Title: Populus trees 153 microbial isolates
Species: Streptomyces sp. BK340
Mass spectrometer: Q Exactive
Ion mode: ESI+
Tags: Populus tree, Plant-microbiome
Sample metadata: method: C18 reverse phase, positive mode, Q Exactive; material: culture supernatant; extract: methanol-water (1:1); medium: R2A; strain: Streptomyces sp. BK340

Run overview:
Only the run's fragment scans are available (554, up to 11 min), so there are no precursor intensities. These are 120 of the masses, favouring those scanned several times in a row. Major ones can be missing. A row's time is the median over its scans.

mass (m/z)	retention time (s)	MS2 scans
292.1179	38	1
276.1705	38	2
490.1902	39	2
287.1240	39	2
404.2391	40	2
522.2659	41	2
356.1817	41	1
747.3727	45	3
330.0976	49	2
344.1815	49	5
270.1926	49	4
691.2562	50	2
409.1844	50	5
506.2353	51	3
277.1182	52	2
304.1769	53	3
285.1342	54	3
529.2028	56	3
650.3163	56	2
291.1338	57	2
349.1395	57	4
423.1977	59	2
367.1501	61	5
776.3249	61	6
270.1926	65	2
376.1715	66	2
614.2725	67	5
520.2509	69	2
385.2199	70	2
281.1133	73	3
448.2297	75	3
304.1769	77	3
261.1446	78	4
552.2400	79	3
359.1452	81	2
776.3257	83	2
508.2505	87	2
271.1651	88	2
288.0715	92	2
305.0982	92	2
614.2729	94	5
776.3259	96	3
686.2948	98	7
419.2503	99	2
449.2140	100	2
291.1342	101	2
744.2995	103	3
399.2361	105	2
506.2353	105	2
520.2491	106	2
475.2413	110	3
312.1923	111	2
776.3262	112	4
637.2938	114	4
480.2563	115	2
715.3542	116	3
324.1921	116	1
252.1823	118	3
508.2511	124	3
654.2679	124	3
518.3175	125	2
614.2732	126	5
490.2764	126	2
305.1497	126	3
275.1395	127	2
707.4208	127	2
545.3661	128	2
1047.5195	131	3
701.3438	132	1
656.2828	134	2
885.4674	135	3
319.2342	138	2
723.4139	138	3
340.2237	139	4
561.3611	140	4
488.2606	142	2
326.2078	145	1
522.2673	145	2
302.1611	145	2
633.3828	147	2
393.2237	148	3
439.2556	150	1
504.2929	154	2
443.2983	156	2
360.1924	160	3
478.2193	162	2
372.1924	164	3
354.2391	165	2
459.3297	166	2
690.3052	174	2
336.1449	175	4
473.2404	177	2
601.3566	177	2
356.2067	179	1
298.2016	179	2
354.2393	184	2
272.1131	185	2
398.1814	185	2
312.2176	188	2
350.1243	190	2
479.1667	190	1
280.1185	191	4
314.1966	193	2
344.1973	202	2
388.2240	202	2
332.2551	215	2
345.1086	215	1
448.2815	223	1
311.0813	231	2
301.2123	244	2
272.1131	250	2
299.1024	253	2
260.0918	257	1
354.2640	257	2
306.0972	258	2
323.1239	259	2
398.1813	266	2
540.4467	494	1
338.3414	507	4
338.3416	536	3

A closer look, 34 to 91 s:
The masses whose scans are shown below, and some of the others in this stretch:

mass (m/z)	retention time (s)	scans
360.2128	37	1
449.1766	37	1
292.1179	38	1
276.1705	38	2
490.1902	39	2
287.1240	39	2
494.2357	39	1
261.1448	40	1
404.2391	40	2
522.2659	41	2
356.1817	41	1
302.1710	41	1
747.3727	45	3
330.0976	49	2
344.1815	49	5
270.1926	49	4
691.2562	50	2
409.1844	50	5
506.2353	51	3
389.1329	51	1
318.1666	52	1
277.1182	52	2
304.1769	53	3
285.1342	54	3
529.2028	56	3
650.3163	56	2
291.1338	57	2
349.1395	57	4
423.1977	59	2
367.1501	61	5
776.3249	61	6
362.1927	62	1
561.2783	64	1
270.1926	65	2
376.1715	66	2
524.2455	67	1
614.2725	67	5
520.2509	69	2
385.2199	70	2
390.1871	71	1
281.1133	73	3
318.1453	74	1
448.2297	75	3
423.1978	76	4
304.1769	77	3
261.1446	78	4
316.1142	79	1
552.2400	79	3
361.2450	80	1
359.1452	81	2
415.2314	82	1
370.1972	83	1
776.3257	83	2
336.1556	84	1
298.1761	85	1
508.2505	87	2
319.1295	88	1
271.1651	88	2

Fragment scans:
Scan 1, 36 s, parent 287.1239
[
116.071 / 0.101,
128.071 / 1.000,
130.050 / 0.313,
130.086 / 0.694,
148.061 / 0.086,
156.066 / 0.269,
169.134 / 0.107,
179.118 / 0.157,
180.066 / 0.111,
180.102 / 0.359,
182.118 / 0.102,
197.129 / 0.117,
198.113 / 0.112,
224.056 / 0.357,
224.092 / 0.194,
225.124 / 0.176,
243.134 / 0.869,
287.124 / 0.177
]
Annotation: The ion is C12H19N2O6+. Likely class: Carboxylic acids and derivatives.
Annotated peaks:
  287.124 C12H19N2O6+ (precursor)
  243.134 C11H19N2O4+ (loss of CO2)
  225.124 C11H17N2O3+ (loss of CH2O3)
  224.092 C11H14NO4+ (loss of CH5NO2)
  224.056 C10H10NO5+
  198.113 C10H16NO3+ (loss of C2H3NO3)
  197.129 C10H17N2O2+ (loss of C2H2O4)
  182.118 C10H16NO2+
  180.102 C10H14NO2+
  180.066 C9H10NO3+
  179.118 C10H15N2O+
  169.134 C9H17N2O+
  156.066 C7H10NO3+
  148.061 C5H10NO4+
  130.086 C6H12NO2+
  130.050 C5H8NO3+
  128.071 C6H10NO2+
  116.071 C5H10NO2+

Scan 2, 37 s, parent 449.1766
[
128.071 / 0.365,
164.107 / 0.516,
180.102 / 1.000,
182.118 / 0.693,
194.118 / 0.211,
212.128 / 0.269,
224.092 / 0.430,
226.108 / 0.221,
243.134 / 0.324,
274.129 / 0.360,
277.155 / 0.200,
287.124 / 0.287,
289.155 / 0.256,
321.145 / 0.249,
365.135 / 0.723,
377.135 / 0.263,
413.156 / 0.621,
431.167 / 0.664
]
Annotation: C18H29N2O11+; most likely C18H28N2O11 as [M+H]+. No structure assigned.
Annotated peaks:
  431.167 C18H27N2O10+ (loss of H2O)
  413.156 C18H25N2O9+ (loss of 2 H2O)
  377.135 C18H21N2O7+
  365.135 C17H21N2O7+
  321.145 C16H21N2O5+
  289.155 C16H21N2O3+
  287.124 C12H19N2O6+
  277.155 C15H21N2O3+
  274.129 C12H20NO6+
  243.134 C11H19N2O4+
  226.108 C11H16NO4+
  224.092 C11H14NO4+
  212.128 C11H18NO3+
  194.118 C11H16NO2+
  182.118 C10H16NO2+
  180.102 C10H14NO2+
  164.107 C10H14NO+
  128.071 C6H10NO2+

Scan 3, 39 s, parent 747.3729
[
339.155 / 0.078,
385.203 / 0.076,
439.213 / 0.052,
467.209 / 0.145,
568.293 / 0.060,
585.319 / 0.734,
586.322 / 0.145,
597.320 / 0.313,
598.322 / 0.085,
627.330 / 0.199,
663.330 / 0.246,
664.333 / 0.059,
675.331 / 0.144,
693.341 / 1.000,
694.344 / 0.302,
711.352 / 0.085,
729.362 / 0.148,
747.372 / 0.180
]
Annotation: C42H50F3N4O5+ fits the precursor's mass; [M+H]+ of C42H49F3N4O5. Structure not assigned.
Annotated peaks:
  747.372 C42H50F3N4O5+ (precursor)
  729.362 C42H48F3N4O4+ (loss of H2O)
  711.352 C42H46F3N4O3+ (loss of 2 H2O)
  693.341 C42H44F3N4O2+ (loss of 3 H2O)
  568.293 C36H37F3N3+

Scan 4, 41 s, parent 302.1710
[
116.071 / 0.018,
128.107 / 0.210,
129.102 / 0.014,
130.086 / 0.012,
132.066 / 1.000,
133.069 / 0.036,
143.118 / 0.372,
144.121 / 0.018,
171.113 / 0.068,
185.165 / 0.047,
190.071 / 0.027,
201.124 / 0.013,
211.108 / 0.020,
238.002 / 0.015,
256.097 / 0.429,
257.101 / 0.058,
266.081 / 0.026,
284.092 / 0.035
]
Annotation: C13H24N3O5+; most likely C13H23N3O5 as [M+H]+. No structure assigned. Likely class: Carboxylic acids and derivatives.
Structure candidates for C13H23N3O5 [M+H]+, most likely first:
  0.10 CC(C)CC(NC(=O)CN)C(=O)N1CC(O)CC1C(=O)O
  0.05 CCC(C)C(NC(=O)CN)C(=O)N1CC(O)CC1C(=O)O (in silico)
  0.85 not listed
Annotated peaks:
  185.165 C10H21N2O+
  171.113 C8H15N2O2+
  143.118 C7H15N2O+
  132.066 C5H10NO3+
  128.107 C7H14NO+

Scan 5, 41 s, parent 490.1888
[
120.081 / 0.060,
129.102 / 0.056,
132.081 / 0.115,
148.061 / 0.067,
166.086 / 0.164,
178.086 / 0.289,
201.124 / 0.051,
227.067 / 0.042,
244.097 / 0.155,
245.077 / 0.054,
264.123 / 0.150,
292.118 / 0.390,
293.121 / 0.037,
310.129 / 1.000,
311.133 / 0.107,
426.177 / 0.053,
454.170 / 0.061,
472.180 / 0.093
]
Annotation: Small ions: 148.061 C5H10NO4+, 132.081 C9H10N+, 129.102 C6H13N2O+, 120.081 C8H10N+.

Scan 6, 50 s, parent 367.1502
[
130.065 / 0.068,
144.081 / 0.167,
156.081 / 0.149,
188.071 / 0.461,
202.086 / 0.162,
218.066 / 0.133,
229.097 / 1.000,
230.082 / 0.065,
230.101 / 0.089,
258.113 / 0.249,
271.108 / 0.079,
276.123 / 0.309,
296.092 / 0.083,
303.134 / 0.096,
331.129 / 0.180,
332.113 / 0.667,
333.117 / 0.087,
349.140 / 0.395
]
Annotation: Likely 1-beta-D-Glucopyranosyl-L-tryptophan, NC(Cc1cn(C2OC(CO)C(O)C(O)C2O)c2ccccc12)C(=O)O or a close isomer (C17H22N2O7, [M+H]+).
Annotated peaks:
  349.140 C17H21N2O6+ (loss of H2O)
  332.113 C17H18NO6+ (loss of H2O + NH3)
  331.129 C17H19N2O5+ (loss of 2 H2O)
  303.134 C16H19N2O4+ (loss of CH2O2 + H2O)
  296.092 C17H14NO4+
  276.123 C15H18NO4+ (loss of C2H5NO3)
  271.108 C15H15N2O3+
  258.113 C15H16NO3+
  230.082 C13H12NO3+
  229.097 C13H13N2O2+
  218.066 C8H12NO6+
  202.086 C12H12NO2+
  188.071 C11H10NO2+
  156.081 C11H10N+
  144.081 C10H10N+
  130.065 C9H8N+

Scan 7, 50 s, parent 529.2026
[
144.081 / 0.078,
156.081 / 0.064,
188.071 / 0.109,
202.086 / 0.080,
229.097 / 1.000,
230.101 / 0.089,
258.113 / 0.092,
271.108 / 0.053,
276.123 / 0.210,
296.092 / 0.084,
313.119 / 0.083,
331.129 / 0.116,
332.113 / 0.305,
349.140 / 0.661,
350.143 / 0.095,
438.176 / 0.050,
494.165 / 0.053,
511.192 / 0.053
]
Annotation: C23H33N2O12+; most likely C23H32N2O12 as [M+H]+. No structure assigned.
Annotated peaks:
  511.192 C23H31N2O11+ (loss of H2O)
  494.165 C23H28NO11+ (loss of H2O + NH3)
  438.176 C21H28NO9+ (loss of C2H5NO3)
  349.140 C17H21N2O6+
  332.113 C17H18NO6+
  331.129 C17H19N2O5+
  276.123 C15H18NO4+
  271.108 C15H15N2O3+
  258.113 C15H16NO3+
  229.097 C13H13N2O2+
  202.086 C12H12NO2+
  188.071 C11H10NO2+
  156.081 C11H10N+
  144.081 C10H10N+

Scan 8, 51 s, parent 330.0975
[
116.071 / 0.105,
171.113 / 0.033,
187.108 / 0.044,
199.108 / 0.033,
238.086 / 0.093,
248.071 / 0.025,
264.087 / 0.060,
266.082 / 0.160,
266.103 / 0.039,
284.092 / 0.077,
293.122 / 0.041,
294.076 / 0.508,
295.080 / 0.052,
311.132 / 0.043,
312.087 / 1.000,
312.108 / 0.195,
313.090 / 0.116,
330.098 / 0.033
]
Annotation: C17H16NO6+; most likely C17H15NO6 as [M+H]+. No structure assigned.
Annotated peaks:
  330.098 C17H16NO6+ (precursor)
  312.087 C17H14NO5+ (loss of H2O)
  294.076 C17H12NO4+ (loss of 2 H2O)
  284.092 C16H14NO4+ (loss of CH2O2)
  266.082 C16H12NO3+ (loss of CH2O2 + H2O)
  264.087 C13H14NO5+ (loss of C4H2O)
  238.086 C15H12NO2+ (loss of C2H4O4)
  116.071 C5H10NO2+

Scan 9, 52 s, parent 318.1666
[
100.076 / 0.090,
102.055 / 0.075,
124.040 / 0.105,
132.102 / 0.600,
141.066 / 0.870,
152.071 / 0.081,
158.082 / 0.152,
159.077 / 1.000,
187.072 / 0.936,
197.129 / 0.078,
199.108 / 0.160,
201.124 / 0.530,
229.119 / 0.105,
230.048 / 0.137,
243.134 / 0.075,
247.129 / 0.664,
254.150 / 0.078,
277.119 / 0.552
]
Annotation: C13H24N3O6+; most likely C13H23N3O6 as [M+H]+. No structure assigned.
Annotated peaks:
  254.150 C12H20N3O3+ (loss of CH2O2 + H2O)
  247.129 C10H19N2O5+ (loss of C3H5NO)
  243.134 C11H19N2O4+ (loss of C2H5NO2)
  229.119 C10H17N2O4+ (loss of C3H7NO2)
  201.124 C9H17N2O3+
  199.108 C9H15N2O3+
  197.129 C10H17N2O2+
  187.072 C7H11N2O4+
  159.077 C6H11N2O3+
  158.082 C7H12NO3+
  152.071 C8H10NO2+
  141.066 C6H9N2O2+
  132.102 C6H14NO2+
  124.040 C6H6NO2+
  102.055 C4H8NO2+
  100.076 C5H10NO+

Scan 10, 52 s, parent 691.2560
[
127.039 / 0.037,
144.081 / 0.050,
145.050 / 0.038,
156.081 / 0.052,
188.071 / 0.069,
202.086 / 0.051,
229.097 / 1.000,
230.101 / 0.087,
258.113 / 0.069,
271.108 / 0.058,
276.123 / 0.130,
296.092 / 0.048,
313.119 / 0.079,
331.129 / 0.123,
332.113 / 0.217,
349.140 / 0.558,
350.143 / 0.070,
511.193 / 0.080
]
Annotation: C29H43N2O17+; most likely C29H42N2O17 as [M+H]+. No structure assigned.
Annotated peaks:
  511.193 C23H31N2O11+
  349.140 C17H21N2O6+
  332.113 C17H18NO6+
  331.129 C17H19N2O5+
  313.119 C17H17N2O4+
  296.092 C17H14NO4+
  276.123 C15H18NO4+
  271.108 C15H15N2O3+
  258.113 C15H16NO3+
  229.097 C13H13N2O2+
  202.086 C12H12NO2+
  188.071 C11H10NO2+
  156.081 C11H10N+
  144.081 C10H10N+

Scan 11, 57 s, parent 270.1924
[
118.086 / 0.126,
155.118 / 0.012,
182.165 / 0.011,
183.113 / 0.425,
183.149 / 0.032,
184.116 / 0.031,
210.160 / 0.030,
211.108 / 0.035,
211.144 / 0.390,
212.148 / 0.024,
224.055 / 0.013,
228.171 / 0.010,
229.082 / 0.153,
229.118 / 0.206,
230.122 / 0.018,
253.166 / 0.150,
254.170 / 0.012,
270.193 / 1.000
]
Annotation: C12H24N5O2+; most likely C12H23N5O2 as [M+H]+. No structure assigned. Likely class: Carboxylic acids and derivatives.
Structure candidates for C12H23N5O2 [M+H]+, most likely first:
  0.50 cyclo(L-Leu-Arg), CC(C)CC1NC(=O)C(CCCNC(=N)N)NC1=O
  0.06 CCC(C)C1NC(=O)C(CCCNC(=N)N)NC1=O (in silico)
  0.44 not listed
Annotated peaks:
  270.193 C12H24N5O2+ (precursor)
  253.166 C12H21N4O2+ (loss of NH3)
  211.144 C11H19N2O2+ (loss of CH5N3)
  210.160 C11H20N3O+ (loss of CH4N2O)
  183.149 C10H19N2O+ (loss of C2H5N3O)
  183.113 C9H15N2O2+ (loss of C3H9N3)
  118.086 C5H12NO2+

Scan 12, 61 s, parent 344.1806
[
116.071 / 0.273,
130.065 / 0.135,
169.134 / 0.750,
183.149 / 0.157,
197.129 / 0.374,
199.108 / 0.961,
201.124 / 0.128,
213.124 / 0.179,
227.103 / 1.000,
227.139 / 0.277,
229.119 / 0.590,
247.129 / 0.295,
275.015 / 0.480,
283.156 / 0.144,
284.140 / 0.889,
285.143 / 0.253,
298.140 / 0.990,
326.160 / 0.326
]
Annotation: C15H26N3O6+; most likely C15H25N3O6 as [M+H]+. No structure assigned.
Annotated peaks:
  298.140 C13H20N3O5+ (loss of C2H6O)
  247.129 C10H19N2O5+ (loss of C5H7NO)
  229.119 C10H17N2O4+
  227.139 C11H19N2O3+
  227.103 C10H15N2O4+
  213.124 C10H17N2O3+
  201.124 C9H17N2O3+
  199.108 C9H15N2O3+
  197.129 C10H17N2O2+
  183.149 C10H19N2O+
  169.134 C9H17N2O+
  130.065 C9H8N+
  116.071 C5H10NO2+

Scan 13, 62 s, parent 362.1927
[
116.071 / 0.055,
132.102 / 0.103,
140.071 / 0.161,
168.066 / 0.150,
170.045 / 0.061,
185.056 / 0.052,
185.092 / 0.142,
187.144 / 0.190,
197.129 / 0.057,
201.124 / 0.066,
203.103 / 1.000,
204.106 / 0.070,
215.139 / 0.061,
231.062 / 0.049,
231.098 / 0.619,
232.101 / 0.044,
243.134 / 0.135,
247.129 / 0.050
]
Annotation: C15H28N3O7+; most likely C15H27N3O7 as [M+H]+. No structure assigned.
Annotated peaks:
  247.129 C10H19N2O5+
  243.134 C11H19N2O4+
  231.098 C9H15N2O5+
  231.062 C8H11N2O6+
  215.139 C10H19N2O3+
  203.103 C8H15N2O4+
  201.124 C9H17N2O3+
  197.129 C10H17N2O2+
  187.144 C9H19N2O2+
  185.092 C8H13N2O3+
  185.056 C7H9N2O4+
  170.045 C7H8NO4+
  168.066 C8H10NO3+
  140.071 C7H10NO2+
  132.102 C6H14NO2+
  116.071 C5H10NO2+

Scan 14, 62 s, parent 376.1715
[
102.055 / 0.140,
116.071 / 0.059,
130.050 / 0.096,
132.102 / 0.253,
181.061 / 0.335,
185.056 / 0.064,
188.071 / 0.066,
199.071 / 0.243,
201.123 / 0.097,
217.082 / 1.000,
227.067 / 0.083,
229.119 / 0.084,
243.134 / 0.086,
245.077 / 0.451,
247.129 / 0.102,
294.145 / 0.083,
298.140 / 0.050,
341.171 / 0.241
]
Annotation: C15H26N3O8+; most likely C15H25N3O8 as [M+H]+. No structure assigned.
Annotated peaks:
  298.140 C13H20N3O5+ (loss of C2H6O3)
  294.145 C14H20N3O4+
  247.129 C10H19N2O5+
  245.077 C9H13N2O6+
  243.134 C11H19N2O4+
  229.119 C10H17N2O4+
  227.067 C9H11N2O5+
  217.082 C8H13N2O5+
  201.123 C9H17N2O3+
  199.071 C8H11N2O4+
  188.071 C11H10NO2+
  185.056 C7H9N2O4+
  181.061 C8H9N2O3+
  132.102 C6H14NO2+
  130.050 C5H8NO3+
  116.071 C5H10NO2+
  102.055 C4H8NO2+

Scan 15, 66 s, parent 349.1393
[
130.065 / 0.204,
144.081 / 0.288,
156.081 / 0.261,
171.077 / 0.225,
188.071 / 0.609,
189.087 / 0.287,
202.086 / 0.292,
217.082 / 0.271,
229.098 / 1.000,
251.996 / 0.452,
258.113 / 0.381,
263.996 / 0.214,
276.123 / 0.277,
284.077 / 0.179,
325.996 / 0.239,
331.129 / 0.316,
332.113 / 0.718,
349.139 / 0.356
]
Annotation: This mass peaks at the same time as that of scan 6, and the two masses fit one molecule, C17H22N2O7, as [M+H]+ there and [M+H-H2O]+ here. That would make the ion C17H21N2O6+.
Annotated peaks:
  349.139 C17H21N2O6+ (precursor)
  332.113 C17H18NO6+ (loss of NH3)
  331.129 C17H19N2O5+ (loss of H2O)
  276.123 C15H18NO4+ (loss of C2H3NO2)
  258.113 C15H16NO3+ (loss of C2H5NO3)
  229.098 C13H13N2O2+
  217.082 C8H13N2O5+
  202.086 C12H12NO2+
  189.087 C7H13N2O4+
  188.071 C11H10NO2+
  171.077 C7H11N2O3+
  156.081 C11H10N+
  144.081 C10H10N+
  130.065 C9H8N+

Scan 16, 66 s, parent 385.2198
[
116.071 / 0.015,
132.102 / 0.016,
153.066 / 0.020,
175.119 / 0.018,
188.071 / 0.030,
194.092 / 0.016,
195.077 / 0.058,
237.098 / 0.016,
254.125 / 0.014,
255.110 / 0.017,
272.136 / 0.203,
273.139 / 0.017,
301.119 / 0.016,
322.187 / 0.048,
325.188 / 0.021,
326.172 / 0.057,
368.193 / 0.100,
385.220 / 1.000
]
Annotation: Ion C16H29N6O5+; neutral C16H28N6O5, RDBE 6; structure open.
Annotated peaks:
  385.220 C16H29N6O5+ (precursor)
  368.193 C16H26N5O5+ (loss of NH3)
  326.172 C15H24N3O5+ (loss of CH5N3)
  325.188 C15H25N4O4+ (loss of CH4N2O)
  322.187 C15H24N5O3+ (loss of CH5NO2)
  272.136 C10H18N5O4+
  255.110 C10H15N4O4+
  254.125 C10H16N5O3+
  237.098 C10H13N4O3+
  195.077 C9H11N2O3+
  194.092 C9H12N3O2+
  188.071 C11H10NO2+
  175.119 C6H15N4O2+
  153.066 C7H9N2O2+
  132.102 C6H14NO2+
  116.071 C5H10NO2+

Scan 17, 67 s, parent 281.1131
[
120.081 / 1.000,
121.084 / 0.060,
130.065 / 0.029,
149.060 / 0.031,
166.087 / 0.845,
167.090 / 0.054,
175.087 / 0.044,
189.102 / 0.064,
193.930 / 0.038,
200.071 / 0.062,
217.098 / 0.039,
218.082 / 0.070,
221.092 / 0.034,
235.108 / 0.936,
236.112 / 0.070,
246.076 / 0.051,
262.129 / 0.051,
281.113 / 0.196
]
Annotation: Formula C13H16N2O5, ion [M+H]+. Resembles Asp-Phe (C(=O)(NC(Cc1ccccc1)C(=O)O)C(N)CC(=O)O) but not peak for peak; possibly an isomer.
Annotated peaks:
  281.113 C13H17N2O5+ (precursor)
  246.076 C13H12NO4+ (loss of H2O + NH3)
  235.108 C12H15N2O3+ (loss of CH2O2)
  221.092 C11H13N2O3+ (loss of C2H4O2)
  218.082 C12H12NO3+ (loss of CH5NO2)
  217.098 C12H13N2O2+ (loss of CH2O2 + H2O)
  200.071 C12H10NO2+
  189.102 C11H13N2O+ (loss of C2H4O4)
  175.087 C10H11N2O+
  166.087 C9H12NO2+
  149.060 C9H9O2+
  130.065 C9H8N+
  120.081 C8H10N+

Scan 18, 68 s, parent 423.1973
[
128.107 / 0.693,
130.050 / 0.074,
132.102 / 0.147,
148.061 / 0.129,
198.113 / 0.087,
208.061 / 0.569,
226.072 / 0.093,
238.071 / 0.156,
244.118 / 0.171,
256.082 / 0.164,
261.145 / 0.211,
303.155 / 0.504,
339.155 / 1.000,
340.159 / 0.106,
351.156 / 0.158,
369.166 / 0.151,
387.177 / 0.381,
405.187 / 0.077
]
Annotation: C17H31N2O10+; most likely C17H30N2O10 as [M+H]+. No structure assigned. Likely class: Carboxylic acids and derivatives.
Annotated peaks:
  405.187 C17H29N2O9+ (loss of H2O)
  387.177 C17H27N2O8+ (loss of 2 H2O)
  369.166 C17H25N2O7+ (loss of 3 H2O)
  351.156 C17H23N2O6+
  339.155 C16H23N2O6+
  303.155 C13H23N2O6+
  261.145 C11H21N2O5+
  244.118 C11H18NO5+
  226.072 C10H12NO5+
  208.061 C10H10NO4+
  198.113 C10H16NO3+
  148.061 C5H10NO4+
  132.102 C6H14NO2+
  130.050 C5H8NO3+
  128.107 C7H14NO+

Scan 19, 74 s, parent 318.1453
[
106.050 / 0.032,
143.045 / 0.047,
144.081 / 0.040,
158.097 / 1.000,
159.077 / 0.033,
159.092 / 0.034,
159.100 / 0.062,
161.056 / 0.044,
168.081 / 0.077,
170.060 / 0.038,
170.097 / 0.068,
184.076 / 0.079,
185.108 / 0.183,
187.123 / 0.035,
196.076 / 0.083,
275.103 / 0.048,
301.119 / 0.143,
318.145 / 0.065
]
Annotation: C16H20N3O4+; most likely C16H19N3O4 as [M+H]+. No structure assigned. Likely class: Harmala alkaloids.
Structure candidates for C16H19N3O4 [M+H]+, most likely first:
  0.14 CC1NC(C(=O)NC(CO)C(=O)O)Cc2c1[nH]c1ccccc21 (in silico)
  0.86 not listed
Annotated peaks:
  318.145 C16H20N3O4+ (precursor)
  301.119 C16H17N2O4+ (loss of NH3)
  275.103 C14H15N2O4+ (loss of C2H5N)
  196.076 C13H10NO+
  185.108 C12H13N2+
  184.076 C12H10NO+
  170.097 C12H12N+
  168.081 C12H10N+
  161.056 C5H9N2O4+
  158.097 C11H12N+
  143.045 C5H7N2O3+

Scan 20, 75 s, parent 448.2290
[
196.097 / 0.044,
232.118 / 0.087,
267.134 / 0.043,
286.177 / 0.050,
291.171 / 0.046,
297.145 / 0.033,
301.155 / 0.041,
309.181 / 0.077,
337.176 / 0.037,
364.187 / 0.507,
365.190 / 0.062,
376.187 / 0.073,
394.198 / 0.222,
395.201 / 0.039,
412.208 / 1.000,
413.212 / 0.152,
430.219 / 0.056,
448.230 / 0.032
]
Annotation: C19H34N3O9+; most likely C19H33N3O9 as [M+H]+. No structure assigned.
Annotated peaks:
  448.230 C19H34N3O9+ (precursor)
  430.219 C19H32N3O8+ (loss of H2O)
  412.208 C19H30N3O7+ (loss of 2 H2O)
  394.198 C19H28N3O6+ (loss of 3 H2O)
  376.187 C19H26N3O5+
  364.187 C18H26N3O5+
  309.181 C16H25N2O4+
  301.155 C17H21N2O3+
  291.171 C16H23N2O3+
  286.177 C13H24N3O4+
  267.134 C13H19N2O4+
  232.118 C10H18NO5+
  196.097 C10H14NO3+

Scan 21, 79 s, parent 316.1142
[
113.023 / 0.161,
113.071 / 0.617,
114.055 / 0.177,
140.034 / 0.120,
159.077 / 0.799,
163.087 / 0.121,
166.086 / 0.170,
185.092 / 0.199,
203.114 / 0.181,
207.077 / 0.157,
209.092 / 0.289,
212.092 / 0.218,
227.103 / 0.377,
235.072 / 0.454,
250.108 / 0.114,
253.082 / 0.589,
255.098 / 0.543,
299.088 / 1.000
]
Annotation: C12H18N3O7+; most likely C12H17N3O7 as [M+H]+. No structure assigned. Likely class: Carboxylic acids and derivatives.
Annotated peaks:
  299.088 C12H15N2O7+ (loss of NH3)
  255.098 C11H15N2O5+ (loss of CH3NO2)
  253.082 C11H13N2O5+ (loss of CH5NO2)
  235.072 C11H11N2O4+
  227.103 C10H15N2O4+ (loss of C2H3NO3)
  212.092 C10H14NO4+
  209.092 C10H13N2O3+
  207.077 C10H11N2O3+
  185.092 C8H13N2O3+
  166.086 C9H12NO2+
  163.087 C9H11N2O+
  159.077 C6H11N2O3+
  140.034 C6H6NO3+
  114.055 C5H8NO2+
  113.071 C5H9N2O+
  113.023 C5H5O3+

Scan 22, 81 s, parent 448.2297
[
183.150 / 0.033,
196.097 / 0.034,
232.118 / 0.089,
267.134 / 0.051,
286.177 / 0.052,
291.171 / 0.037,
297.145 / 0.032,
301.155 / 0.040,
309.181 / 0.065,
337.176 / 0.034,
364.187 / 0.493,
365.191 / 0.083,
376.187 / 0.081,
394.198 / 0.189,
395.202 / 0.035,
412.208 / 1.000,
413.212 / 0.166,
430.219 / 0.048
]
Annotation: C19H34N3O9+; most likely C19H33N3O9 as [M+H]+. No structure assigned. Likely class: Carboxylic acids and derivatives.
Annotated peaks:
  430.219 C19H32N3O8+ (loss of H2O)
  412.208 C19H30N3O7+ (loss of 2 H2O)
  394.198 C19H28N3O6+ (loss of 3 H2O)
  376.187 C19H26N3O5+
  364.187 C18H26N3O5+
  309.181 C16H25N2O4+
  286.177 C13H24N3O4+
  267.134 C13H19N2O4+
  232.118 C10H18NO5+

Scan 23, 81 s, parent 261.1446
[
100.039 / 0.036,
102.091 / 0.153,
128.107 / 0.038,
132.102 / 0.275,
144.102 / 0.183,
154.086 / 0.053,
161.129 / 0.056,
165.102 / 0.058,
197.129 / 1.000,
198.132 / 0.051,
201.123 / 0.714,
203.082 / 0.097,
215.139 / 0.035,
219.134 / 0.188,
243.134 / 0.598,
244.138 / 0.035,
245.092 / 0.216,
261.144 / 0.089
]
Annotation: The ion is C11H21N2O5+. Likely class: Fatty Acyls.
Annotated peaks:
  261.144 C11H21N2O5+ (precursor)
  243.134 C11H19N2O4+ (loss of H2O)
  219.134 C9H19N2O4+ (loss of C2H2O)
  201.123 C9H17N2O3+ (loss of C2H4O2)
  197.129 C10H17N2O2+ (loss of CH2O2 + H2O)
  165.102 C9H13N2O+
  161.129 C7H17N2O2+
  154.086 C8H12NO2+
  144.102 C7H14NO2+
  132.102 C6H14NO2+
  102.091 C5H12NO+

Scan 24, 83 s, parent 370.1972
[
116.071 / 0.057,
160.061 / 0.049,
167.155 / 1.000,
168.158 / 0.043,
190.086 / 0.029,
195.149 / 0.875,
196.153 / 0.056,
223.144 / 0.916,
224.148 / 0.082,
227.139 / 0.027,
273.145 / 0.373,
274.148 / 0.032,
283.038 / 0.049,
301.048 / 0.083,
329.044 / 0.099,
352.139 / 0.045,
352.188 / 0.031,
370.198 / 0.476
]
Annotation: C17H28N3O6+; most likely C17H27N3O6 as [M+H]+. No structure assigned.
Annotated peaks:
  370.198 C17H28N3O6+ (precursor)
  273.145 C12H21N2O5+ (loss of C5H7NO)
  223.144 C12H19N2O2+
  195.149 C11H19N2O+
  167.155 C10H19N2+
  160.061 C6H10NO4+
  116.071 C5H10NO2+

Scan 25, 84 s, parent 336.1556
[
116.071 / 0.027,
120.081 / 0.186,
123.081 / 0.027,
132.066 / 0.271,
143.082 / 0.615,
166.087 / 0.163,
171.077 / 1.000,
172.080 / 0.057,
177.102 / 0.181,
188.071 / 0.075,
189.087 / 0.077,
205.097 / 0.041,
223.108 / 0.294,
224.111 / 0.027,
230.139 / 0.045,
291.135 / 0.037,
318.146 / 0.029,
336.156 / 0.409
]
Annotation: C16H22N3O5+; most likely C16H21N3O5 as [M+H]+. No structure assigned.
Structure candidates for C16H21N3O5 [M+H]+, most likely first:
  0.19 O=C(CNC(=O)C1CC(O)CN1)NC(Cc1ccccc1)C(=O)O (in silico)
  0.81 not listed
Annotated peaks:
  336.156 C16H22N3O5+ (precursor)
  223.108 C11H15N2O3+
  205.097 C11H13N2O2+
  189.087 C7H13N2O4+
  188.071 C11H10NO2+
  177.102 C10H13N2O+
  171.077 C7H11N2O3+
  166.087 C9H12NO2+
  143.082 C6H11N2O2+
  132.066 C5H10NO3+
  120.081 C8H10N+

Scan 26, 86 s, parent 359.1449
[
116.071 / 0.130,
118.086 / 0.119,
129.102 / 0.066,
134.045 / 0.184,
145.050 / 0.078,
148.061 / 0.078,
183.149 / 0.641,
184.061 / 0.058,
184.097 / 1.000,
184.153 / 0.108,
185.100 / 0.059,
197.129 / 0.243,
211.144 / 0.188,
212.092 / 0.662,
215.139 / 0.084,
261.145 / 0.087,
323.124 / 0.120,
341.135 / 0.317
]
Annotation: C15H23N2O8+; most likely C15H22N2O8 as [M+H]+. No structure assigned.
Annotated peaks:
  341.135 C15H21N2O7+ (loss of H2O)
  323.124 C15H19N2O6+ (loss of 2 H2O)
  261.145 C11H21N2O5+ (loss of C4H2O3)
  215.139 C10H19N2O3+
  212.092 C10H14NO4+
  211.144 C11H19N2O2+
  197.129 C10H17N2O2+
  184.097 C9H14NO3+
  184.061 C8H10NO4+
  183.149 C10H19N2O+
  148.061 C5H10NO4+
  145.050 C6H9O4+
  134.045 C4H8NO4+
  129.102 C6H13N2O+
  118.086 C5H12NO2+
  116.071 C5H10NO2+

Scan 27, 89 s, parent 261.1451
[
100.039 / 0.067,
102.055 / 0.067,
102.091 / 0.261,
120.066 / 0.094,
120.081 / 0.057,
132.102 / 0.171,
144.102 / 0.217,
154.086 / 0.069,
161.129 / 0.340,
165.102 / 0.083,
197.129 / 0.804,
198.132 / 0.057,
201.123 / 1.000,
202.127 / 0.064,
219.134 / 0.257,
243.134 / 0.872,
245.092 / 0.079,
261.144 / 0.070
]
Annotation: The ion is C11H21N2O5+. Likely class: Fatty Acyls.
Annotated peaks:
  261.144 C11H21N2O5+ (precursor)
  243.134 C11H19N2O4+ (loss of H2O)
  219.134 C9H19N2O4+ (loss of C2H2O)
  201.123 C9H17N2O3+ (loss of C2H4O2)
  197.129 C10H17N2O2+ (loss of CH2O2 + H2O)
  165.102 C9H13N2O+
  161.129 C7H17N2O2+
  154.086 C8H12NO2+
  144.102 C7H14NO2+
  132.102 C6H14NO2+
  120.081 C8H10N+
  120.066 C4H10NO3+
  102.091 C5H12NO+
  102.055 C4H8NO2+
  100.039 C4H6NO2+

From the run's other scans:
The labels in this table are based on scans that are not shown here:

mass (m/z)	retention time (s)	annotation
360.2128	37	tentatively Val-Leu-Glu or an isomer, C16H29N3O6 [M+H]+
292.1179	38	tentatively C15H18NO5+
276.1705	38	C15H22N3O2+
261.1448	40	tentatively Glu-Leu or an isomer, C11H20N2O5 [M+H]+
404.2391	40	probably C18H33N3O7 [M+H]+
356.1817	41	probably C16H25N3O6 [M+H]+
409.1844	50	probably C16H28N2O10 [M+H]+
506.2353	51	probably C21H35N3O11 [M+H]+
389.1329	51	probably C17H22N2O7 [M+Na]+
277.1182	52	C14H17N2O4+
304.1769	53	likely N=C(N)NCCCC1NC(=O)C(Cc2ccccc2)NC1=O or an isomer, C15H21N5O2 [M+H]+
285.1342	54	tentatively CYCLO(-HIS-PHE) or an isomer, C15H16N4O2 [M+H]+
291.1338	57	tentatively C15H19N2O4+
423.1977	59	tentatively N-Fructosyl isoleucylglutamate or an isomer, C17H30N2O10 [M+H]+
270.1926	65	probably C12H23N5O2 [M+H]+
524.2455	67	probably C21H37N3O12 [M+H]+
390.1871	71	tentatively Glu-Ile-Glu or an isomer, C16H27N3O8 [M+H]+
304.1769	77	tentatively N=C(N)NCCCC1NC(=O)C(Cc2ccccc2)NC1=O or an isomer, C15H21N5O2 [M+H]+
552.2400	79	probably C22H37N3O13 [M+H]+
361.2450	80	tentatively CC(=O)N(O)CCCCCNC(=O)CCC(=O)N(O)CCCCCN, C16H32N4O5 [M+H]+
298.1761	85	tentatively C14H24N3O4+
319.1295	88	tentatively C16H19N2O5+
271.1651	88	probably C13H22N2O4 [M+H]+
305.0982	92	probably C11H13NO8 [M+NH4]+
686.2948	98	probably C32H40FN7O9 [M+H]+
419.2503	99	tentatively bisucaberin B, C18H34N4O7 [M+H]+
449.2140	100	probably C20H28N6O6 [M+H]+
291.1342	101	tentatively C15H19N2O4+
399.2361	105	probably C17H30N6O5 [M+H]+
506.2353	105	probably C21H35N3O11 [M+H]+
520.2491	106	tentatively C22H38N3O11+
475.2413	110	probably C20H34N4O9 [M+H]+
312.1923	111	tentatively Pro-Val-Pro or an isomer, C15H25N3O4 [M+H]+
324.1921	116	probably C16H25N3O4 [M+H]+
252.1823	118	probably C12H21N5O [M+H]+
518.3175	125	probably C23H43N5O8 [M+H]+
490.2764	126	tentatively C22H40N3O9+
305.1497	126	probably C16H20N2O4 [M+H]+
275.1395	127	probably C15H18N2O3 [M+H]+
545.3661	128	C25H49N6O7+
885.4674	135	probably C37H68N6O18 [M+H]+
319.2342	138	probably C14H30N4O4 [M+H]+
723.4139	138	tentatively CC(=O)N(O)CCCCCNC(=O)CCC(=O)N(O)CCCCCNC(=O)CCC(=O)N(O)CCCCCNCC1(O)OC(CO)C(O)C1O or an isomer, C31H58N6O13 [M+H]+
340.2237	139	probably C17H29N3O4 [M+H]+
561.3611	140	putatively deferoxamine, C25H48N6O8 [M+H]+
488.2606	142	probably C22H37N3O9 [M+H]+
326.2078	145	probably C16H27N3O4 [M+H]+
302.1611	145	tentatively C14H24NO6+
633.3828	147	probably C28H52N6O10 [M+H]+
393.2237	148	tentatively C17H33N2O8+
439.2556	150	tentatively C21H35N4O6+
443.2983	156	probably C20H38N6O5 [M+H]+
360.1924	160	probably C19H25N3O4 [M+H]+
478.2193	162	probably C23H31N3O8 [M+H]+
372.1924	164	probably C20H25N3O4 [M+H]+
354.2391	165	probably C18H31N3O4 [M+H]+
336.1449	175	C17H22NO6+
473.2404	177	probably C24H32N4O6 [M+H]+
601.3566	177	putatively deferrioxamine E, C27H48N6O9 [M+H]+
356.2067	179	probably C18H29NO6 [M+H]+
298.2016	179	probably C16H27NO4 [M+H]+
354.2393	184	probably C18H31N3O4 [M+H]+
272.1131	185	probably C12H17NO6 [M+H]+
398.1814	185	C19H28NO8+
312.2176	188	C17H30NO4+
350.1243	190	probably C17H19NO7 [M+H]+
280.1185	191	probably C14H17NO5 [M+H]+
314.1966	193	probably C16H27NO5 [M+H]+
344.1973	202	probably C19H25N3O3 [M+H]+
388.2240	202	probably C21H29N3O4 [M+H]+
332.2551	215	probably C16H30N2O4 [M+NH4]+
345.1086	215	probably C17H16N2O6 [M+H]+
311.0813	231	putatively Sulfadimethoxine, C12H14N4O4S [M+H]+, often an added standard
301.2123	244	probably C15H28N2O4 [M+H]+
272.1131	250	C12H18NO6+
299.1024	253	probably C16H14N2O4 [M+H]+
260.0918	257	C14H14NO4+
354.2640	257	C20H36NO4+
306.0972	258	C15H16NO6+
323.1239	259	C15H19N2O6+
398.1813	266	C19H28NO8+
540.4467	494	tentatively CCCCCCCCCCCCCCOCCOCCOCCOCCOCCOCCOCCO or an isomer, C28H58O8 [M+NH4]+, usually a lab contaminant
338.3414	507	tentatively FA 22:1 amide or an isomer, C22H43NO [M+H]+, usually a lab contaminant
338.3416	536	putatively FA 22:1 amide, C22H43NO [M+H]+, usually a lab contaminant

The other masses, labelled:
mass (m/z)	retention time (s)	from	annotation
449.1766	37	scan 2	probably C18H28N2O11 [M+H]+
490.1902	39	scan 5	no label
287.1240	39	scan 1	C12H19N2O6+
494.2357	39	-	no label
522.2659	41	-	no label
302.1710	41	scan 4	probably C13H23N3O5 [M+H]+
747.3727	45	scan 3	probably C42H49F3N4O5 [M+H]+
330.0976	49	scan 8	probably C17H15NO6 [M+H]+
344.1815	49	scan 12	probably C15H25N3O6 [M+H]+
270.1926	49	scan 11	probably C12H23N5O2 [M+H]+
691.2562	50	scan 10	probably C29H42N2O17 [M+H]+
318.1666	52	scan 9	probably C13H23N3O6 [M+H]+
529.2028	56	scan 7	probably C23H32N2O12 [M+H]+
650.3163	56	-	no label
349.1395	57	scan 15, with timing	probably [M+H-H2O]+ of the molecule that gives 367.1501 (likely 1-beta-D-Glucopyranosyl-L-tryptophan or an isomer)
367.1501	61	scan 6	likely 1-beta-D-Glucopyranosyl-L-tryptophan or an isomer, C17H22N2O7 [M+H]+
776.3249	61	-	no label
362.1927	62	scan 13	probably C15H27N3O7 [M+H]+
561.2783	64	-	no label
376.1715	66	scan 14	probably C15H25N3O8 [M+H]+
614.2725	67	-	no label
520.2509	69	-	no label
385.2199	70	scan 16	C16H29N6O5+
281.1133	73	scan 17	tentatively Asp-Phe or an isomer, C13H16N2O5 [M+H]+
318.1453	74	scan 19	probably C16H19N3O4 [M+H]+
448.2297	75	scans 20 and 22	probably C19H33N3O9 [M+H]+
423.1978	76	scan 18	probably C17H30N2O10 [M+H]+
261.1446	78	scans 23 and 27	C11H21N2O5+
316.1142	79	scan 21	probably C12H17N3O7 [M+H]+
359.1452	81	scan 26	probably C15H22N2O8 [M+H]+
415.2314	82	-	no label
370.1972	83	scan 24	probably C17H27N3O6 [M+H]+
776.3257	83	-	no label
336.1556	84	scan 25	probably C16H21N3O5 [M+H]+
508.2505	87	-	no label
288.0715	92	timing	probably [M+H]+ of the molecule that gives 305.0982 (C11H13NO8)
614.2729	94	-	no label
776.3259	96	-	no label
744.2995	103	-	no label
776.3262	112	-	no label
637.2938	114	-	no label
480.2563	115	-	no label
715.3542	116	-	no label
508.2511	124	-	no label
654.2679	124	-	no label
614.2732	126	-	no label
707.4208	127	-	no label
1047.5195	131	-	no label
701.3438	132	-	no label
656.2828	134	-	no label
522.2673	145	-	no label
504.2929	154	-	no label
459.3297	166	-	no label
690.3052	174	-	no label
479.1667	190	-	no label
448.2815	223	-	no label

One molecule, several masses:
- At 61 s, 2 masses probably come from one molecule, likely 1-beta-D-Glucopyranosyl-L-tryptophan or an isomer (C17H22N2O7): 367.1501 [M+H]+ and 349.1395 [M+H-H2O]+.
- At 92 s, 2 masses probably come from one molecule, C11H13NO8: 305.0982 [M+NH4]+ and 288.0715 [M+H]+.